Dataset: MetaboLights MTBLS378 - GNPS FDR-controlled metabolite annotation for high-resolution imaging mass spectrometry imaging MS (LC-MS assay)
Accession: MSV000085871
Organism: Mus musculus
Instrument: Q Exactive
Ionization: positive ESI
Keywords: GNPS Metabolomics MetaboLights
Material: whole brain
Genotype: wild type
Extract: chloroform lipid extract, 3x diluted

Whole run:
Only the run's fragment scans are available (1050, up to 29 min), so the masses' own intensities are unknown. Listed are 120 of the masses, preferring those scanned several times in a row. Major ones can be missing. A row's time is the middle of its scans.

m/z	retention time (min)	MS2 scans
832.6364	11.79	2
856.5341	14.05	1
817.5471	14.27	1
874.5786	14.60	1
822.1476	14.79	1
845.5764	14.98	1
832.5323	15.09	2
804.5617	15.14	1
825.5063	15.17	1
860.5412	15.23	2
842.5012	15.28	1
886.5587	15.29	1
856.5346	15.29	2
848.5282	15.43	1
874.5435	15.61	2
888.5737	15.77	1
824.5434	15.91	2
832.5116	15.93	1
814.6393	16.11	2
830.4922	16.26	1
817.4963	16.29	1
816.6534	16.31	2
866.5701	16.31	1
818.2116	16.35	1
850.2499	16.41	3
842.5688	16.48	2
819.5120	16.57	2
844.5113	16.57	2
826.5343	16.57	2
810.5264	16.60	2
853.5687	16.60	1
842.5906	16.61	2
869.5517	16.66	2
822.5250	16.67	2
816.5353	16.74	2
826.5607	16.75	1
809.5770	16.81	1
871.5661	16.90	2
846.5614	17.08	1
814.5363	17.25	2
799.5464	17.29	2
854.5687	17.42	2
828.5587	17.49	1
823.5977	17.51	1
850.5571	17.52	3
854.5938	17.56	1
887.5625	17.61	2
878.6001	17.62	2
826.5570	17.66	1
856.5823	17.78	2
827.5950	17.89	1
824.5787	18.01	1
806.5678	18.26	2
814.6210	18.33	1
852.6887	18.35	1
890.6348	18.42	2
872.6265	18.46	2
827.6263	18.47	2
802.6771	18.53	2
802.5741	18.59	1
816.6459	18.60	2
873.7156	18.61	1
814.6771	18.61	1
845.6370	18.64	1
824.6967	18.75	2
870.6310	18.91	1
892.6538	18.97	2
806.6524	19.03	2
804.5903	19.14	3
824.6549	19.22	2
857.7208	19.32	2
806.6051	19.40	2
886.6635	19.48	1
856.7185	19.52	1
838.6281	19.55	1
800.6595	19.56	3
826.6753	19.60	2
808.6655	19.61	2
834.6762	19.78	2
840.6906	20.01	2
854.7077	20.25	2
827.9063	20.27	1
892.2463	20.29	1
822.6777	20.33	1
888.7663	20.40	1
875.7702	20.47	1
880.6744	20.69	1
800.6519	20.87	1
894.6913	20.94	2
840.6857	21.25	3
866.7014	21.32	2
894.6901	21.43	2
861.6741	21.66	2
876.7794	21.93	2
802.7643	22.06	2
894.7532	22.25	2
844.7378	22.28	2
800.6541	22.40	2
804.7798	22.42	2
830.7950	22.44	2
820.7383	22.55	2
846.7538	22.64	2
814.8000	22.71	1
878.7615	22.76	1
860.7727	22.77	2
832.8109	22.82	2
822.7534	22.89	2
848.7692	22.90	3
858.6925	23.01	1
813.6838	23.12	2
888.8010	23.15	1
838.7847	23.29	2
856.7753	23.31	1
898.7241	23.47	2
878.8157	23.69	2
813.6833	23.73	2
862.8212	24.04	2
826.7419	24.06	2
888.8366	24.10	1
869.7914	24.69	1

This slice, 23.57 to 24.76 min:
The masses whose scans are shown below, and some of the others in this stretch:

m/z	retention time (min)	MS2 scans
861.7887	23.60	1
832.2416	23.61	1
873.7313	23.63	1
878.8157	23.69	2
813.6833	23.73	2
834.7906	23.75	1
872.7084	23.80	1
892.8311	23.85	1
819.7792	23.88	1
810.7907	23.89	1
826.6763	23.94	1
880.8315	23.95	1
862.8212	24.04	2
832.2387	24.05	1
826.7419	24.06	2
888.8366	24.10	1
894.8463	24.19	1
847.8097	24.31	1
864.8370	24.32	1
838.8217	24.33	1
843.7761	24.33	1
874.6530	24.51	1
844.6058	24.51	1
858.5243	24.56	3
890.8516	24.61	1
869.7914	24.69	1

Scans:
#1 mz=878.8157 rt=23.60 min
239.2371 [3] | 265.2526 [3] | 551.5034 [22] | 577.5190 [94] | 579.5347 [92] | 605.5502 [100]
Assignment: [M+NH4]+ of TG 52:1, C55H104O6 (rule-based lipid annotation).
Peak formulas, by exact mass:
  605.5502 C39H73O4+
  579.5347 C37H71O4+
  577.5190 C37H69O4+
  551.5034 C35H67O4+

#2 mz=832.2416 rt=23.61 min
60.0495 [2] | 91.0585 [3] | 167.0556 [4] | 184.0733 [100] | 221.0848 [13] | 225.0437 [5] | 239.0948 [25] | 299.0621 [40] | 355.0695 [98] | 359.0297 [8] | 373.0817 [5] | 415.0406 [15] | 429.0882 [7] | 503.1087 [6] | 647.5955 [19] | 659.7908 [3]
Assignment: Likely siloxane background ion.

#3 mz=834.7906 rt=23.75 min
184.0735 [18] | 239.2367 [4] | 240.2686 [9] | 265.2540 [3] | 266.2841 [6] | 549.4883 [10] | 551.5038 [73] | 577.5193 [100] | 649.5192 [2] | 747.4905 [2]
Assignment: Ion formula probably C53H104NO5+.
Peak formulas, by exact mass:
  577.5193 C37H69O4+
  551.5038 C35H67O4+
  549.4883 C35H65O4+
  266.2841 C18H36N+
  240.2686 C16H34N+
  239.2367 C16H31O+

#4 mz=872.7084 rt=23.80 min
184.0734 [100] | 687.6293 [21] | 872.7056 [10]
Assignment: Likely the lipid PC 42:1 (C50H98NO8P, [M+H]+).
Peak formulas, by exact mass:
  872.7056 C50H99NO8P+ (precursor)
  687.6293 C45H83O4+

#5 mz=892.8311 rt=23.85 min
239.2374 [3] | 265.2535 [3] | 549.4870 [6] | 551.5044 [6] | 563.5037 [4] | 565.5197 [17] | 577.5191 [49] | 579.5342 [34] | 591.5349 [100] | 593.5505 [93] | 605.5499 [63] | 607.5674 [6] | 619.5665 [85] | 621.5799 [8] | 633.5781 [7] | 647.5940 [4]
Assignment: triacylglycerol; TG 53:1; C56H106O6; [M+NH4]+.
Peak formulas, by exact mass:
  621.5799 C40H77O4+
  619.5665 C40H75O4+
  605.5499 C39H73O4+
  593.5505 C38H73O4+
  591.5349 C38H71O4+
  579.5342 C37H71O4+
  577.5191 C37H69O4+
  565.5197 C36H69O4+
  563.5037 C36H67O4+
  551.5044 C35H67O4+
  549.4870 C35H65O4+

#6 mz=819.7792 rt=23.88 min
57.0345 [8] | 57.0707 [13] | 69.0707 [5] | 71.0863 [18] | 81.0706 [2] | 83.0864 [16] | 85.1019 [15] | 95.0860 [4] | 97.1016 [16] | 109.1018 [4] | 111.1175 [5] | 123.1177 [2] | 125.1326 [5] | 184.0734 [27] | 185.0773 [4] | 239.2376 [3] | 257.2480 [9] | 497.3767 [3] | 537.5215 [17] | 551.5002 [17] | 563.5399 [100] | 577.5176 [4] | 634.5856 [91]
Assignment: Ion C53H103O5+, likely [M+H]+ of C53H102O5; structure open. Class: Glycerolipids.
Peak formulas, by exact mass:
  577.5176 C37H69O4+
  563.5399 C37H71O3+
  257.2480 C16H33O2+
  125.1326 C9H17+
  111.1175 C8H15+
  97.1016 C7H13+
  85.1019 C6H13+
  83.0864 C6H11+
  71.0863 C5H11+
  69.0707 C5H9+
  57.0707 C4H9+

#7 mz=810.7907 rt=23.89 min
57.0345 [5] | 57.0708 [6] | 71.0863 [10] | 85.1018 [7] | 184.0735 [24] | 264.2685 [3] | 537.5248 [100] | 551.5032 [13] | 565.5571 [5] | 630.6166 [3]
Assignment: Ion formula probably C51H104NO5+.
Peak formulas, by exact mass:
  537.5248 C35H69O3+
  85.1018 C6H13+
  71.0863 C5H11+

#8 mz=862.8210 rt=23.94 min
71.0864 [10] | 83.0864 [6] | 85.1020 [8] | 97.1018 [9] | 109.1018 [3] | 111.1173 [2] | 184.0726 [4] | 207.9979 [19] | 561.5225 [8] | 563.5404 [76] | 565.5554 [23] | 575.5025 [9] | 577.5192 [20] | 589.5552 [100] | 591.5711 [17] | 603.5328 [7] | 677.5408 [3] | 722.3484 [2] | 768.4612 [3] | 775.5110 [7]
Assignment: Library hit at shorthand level: TG O-52:2 | C55H104O5 | [M+NH4]+. Sum composition; the individual chains are not resolved. Compound class: ether triacylglycerol.
Peak formulas, by exact mass:
  589.5552 C39H73O3+
  565.5554 C37H73O3+
  561.5225 C37H69O3+
  111.1173 C8H15+
  109.1018 C8H13+
  97.1018 C7H13+
  85.1020 C6H13+
  83.0864 C6H11+
  71.0864 C5H11+

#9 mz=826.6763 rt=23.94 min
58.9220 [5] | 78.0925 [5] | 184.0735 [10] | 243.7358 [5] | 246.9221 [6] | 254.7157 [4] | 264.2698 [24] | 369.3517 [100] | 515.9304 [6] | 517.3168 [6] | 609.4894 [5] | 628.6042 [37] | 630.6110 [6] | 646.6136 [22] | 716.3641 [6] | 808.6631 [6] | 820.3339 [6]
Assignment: Ion C48H92NO9+, likely [M+H]+ of C48H91NO9; structure open. Class: Sphingolipids.
Peak formulas, by exact mass:
  808.6631 C48H90NO8+ (H2O lost)
  646.6136 C42H80NO3+
  369.3517 C27H45+

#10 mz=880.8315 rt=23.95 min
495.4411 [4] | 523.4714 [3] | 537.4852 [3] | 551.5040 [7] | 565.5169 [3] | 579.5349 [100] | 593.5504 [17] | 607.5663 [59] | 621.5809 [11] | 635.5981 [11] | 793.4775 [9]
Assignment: Level 3: TG 52:0 | C55H106O6 | [M+NH4]+. Only the total of carbons and double bonds is known.
Peak formulas, by exact mass:
  635.5981 C41H79O4+
  621.5809 C40H77O4+
  607.5663 C39H75O4+
  593.5504 C38H73O4+
  579.5349 C37H71O4+
  551.5040 C35H67O4+
  495.4411 C31H59O4+

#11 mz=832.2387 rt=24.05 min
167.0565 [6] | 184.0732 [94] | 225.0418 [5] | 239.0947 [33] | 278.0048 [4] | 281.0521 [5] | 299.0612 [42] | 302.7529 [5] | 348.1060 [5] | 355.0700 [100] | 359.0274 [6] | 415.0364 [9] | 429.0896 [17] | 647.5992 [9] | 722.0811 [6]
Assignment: Likely siloxane background ion.

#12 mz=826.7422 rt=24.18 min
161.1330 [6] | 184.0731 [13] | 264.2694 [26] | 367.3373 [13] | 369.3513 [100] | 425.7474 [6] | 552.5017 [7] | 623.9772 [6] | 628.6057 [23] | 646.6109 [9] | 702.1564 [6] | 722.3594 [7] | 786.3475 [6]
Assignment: Ion formula probably C57H96NO2+. This scan alone may not settle the call.
Peak formulas, by exact mass:
  369.3513 C27H45+
  161.1330 C12H17+

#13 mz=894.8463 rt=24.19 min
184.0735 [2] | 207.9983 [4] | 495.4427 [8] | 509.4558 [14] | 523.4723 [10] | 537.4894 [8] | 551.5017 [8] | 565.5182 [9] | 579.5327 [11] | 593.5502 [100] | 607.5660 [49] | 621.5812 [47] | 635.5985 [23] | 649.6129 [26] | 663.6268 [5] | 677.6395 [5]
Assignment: triacylglycerol; TG 53:0; C56H108O6; [M+NH4]+.
Peak formulas, by exact mass:
  663.6268 C43H83O4+
  649.6129 C42H81O4+
  635.5985 C41H79O4+
  621.5812 C40H77O4+
  607.5660 C39H75O4+
  593.5502 C38H73O4+
  579.5327 C37H71O4+
  565.5182 C36H69O4+
  551.5017 C35H67O4+
  523.4723 C33H63O4+
  509.4558 C32H61O4+

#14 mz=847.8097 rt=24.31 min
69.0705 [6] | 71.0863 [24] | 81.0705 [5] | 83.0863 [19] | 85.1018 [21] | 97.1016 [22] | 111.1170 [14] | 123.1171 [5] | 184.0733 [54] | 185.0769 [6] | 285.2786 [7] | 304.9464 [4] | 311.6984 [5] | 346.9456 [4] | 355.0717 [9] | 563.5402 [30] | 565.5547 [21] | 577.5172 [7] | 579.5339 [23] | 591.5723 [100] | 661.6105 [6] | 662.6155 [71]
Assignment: Small ions: 111.1170 C8H15+, 97.1016 C7H13+. Formula: undetermined. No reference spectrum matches.

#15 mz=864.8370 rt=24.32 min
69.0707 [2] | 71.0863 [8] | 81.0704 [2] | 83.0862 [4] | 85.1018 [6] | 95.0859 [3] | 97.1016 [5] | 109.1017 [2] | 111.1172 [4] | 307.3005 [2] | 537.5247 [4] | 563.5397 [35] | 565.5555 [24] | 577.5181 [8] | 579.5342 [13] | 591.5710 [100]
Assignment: Ion C55H110NO5+, likely [M+NH4]+ of C55H106O5; structure open. Class: Glycerolipids.
Peak formulas, by exact mass:
  591.5710 C39H75O3+
  579.5342 C37H71O4+
  565.5555 C37H73O3+
  563.5397 C37H71O3+
  97.1016 C7H13+
  85.1018 C6H13+
  83.0862 C6H11+
  71.0863 C5H11+

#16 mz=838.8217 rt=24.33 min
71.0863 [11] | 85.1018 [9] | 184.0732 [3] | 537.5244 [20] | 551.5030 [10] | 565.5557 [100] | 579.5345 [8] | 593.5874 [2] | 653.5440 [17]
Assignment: Ion C53H108NO5+, likely [M+NH4]+ of C53H104O5; structure open. Class: Glycerolipids.
Peak formulas, by exact mass:
  565.5557 C37H73O3+
  537.5244 C35H69O3+
  85.1018 C6H13+
  71.0863 C5H11+

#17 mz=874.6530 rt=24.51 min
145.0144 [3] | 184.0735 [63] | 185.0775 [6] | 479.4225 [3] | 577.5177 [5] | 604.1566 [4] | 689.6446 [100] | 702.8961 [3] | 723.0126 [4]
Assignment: Lipid: PS 42:1 (C48H92NO10P, [M+H]+).
Peak formulas, by exact mass:
  689.6446 C45H85O4+
  577.5177 C37H69O4+

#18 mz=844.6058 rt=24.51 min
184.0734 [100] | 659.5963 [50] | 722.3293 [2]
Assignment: phosphatidylserine; PS 40:2; C46H86NO10P; [M+H]+. Sum composition; the individual chains are not resolved.
Peak formulas, by exact mass:
  659.5963 C43H79O4+

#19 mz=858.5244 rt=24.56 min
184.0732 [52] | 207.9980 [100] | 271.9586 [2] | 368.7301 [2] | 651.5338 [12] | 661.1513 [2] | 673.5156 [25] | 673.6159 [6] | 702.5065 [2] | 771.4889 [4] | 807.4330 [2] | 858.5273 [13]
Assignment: Ion C46H78NNaO10P+, likely [M+Na]+ of C46H78NO10P; structure open. Class: Glycerophospholipids.
Peak formulas, by exact mass:
  858.5273 C46H78NNaO10P+ (precursor)
  207.9980 C3H8NNaO6P+

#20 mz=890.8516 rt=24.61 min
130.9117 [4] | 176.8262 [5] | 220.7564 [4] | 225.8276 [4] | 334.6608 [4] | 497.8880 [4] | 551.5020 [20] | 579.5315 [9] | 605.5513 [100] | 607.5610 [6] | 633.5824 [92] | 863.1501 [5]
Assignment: Ion formula probably C57H112NO5+.
Peak formulas, by exact mass:
  633.5824 C41H77O4+
  605.5513 C39H73O4+
  551.5020 C35H67O4+

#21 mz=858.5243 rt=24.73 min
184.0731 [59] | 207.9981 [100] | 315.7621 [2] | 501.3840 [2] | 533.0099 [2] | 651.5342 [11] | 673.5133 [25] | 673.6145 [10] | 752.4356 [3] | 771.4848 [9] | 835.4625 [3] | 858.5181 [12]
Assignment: Ion C46H78NNaO10P+, likely [M+Na]+ of C46H78NO10P; structure open. Class: Glycerophospholipids.
Peak formulas, by exact mass:
  858.5181 C46H78NNaO10P+ (precursor)
  651.5342 C43H71O4+
  207.9981 C3H8NNaO6P+

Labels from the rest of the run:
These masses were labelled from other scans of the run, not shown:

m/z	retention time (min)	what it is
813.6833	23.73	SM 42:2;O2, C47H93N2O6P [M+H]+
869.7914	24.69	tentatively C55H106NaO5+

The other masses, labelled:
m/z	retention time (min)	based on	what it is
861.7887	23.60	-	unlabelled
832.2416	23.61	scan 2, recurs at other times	probably a siloxane background ion (perhaps background, or a peak's tail)
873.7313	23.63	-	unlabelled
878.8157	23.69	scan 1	TG 52:1, C55H104O6 [M+NH4]+
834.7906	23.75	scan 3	tentatively C53H104NO5+
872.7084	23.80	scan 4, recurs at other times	likely PC 42:1, C50H98NO8P [M+H]+ (perhaps background, or a peak's tail)
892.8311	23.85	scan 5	TG 53:1, C56H106O6 [M+NH4]+
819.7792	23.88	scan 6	probably C53H102O5 [M+H]+
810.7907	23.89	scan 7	tentatively C51H104NO5+
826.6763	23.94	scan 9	probably C48H91NO9 [M+H]+
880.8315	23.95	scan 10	TG 52:0, C55H106O6 [M+NH4]+
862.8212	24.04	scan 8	putatively TG O-52:2, C55H104O5 [M+NH4]+
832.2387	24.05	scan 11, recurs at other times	probably a siloxane background ion (perhaps background, or a peak's tail)
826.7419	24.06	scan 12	tentatively C57H96NO2+
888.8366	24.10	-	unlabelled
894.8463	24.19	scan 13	TG 53:0, C56H108O6 [M+NH4]+
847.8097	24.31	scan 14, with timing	probably [M+H]+ of the molecule that gives 864.8370 (C55H106O5)
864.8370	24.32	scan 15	probably C55H106O5 [M+NH4]+
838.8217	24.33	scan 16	probably C53H104O5 [M+NH4]+
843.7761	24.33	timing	probably [M+Na]+ of the molecule that gives 838.8217 (C53H104O5)
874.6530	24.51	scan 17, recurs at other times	PS 42:1, C48H92NO10P [M+H]+ (perhaps background, or a peak's tail)
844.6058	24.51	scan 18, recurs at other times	PS 40:2, C46H86NO10P [M+H]+ (perhaps background, or a peak's tail)
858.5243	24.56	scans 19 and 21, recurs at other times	probably C46H78NO10P [M+Na]+ (perhaps background, or a peak's tail)
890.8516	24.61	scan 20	tentatively C57H112NO5+

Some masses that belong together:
- At 24.32 min, 2 masses probably come from one molecule, C55H106O5: 864.8370 [M+NH4]+ and 847.8097 [M+H]+.
- At 24.33 min, 2 masses probably come from one molecule, C53H104O5: 838.8217 [M+NH4]+ and 843.7761 [M+Na]+.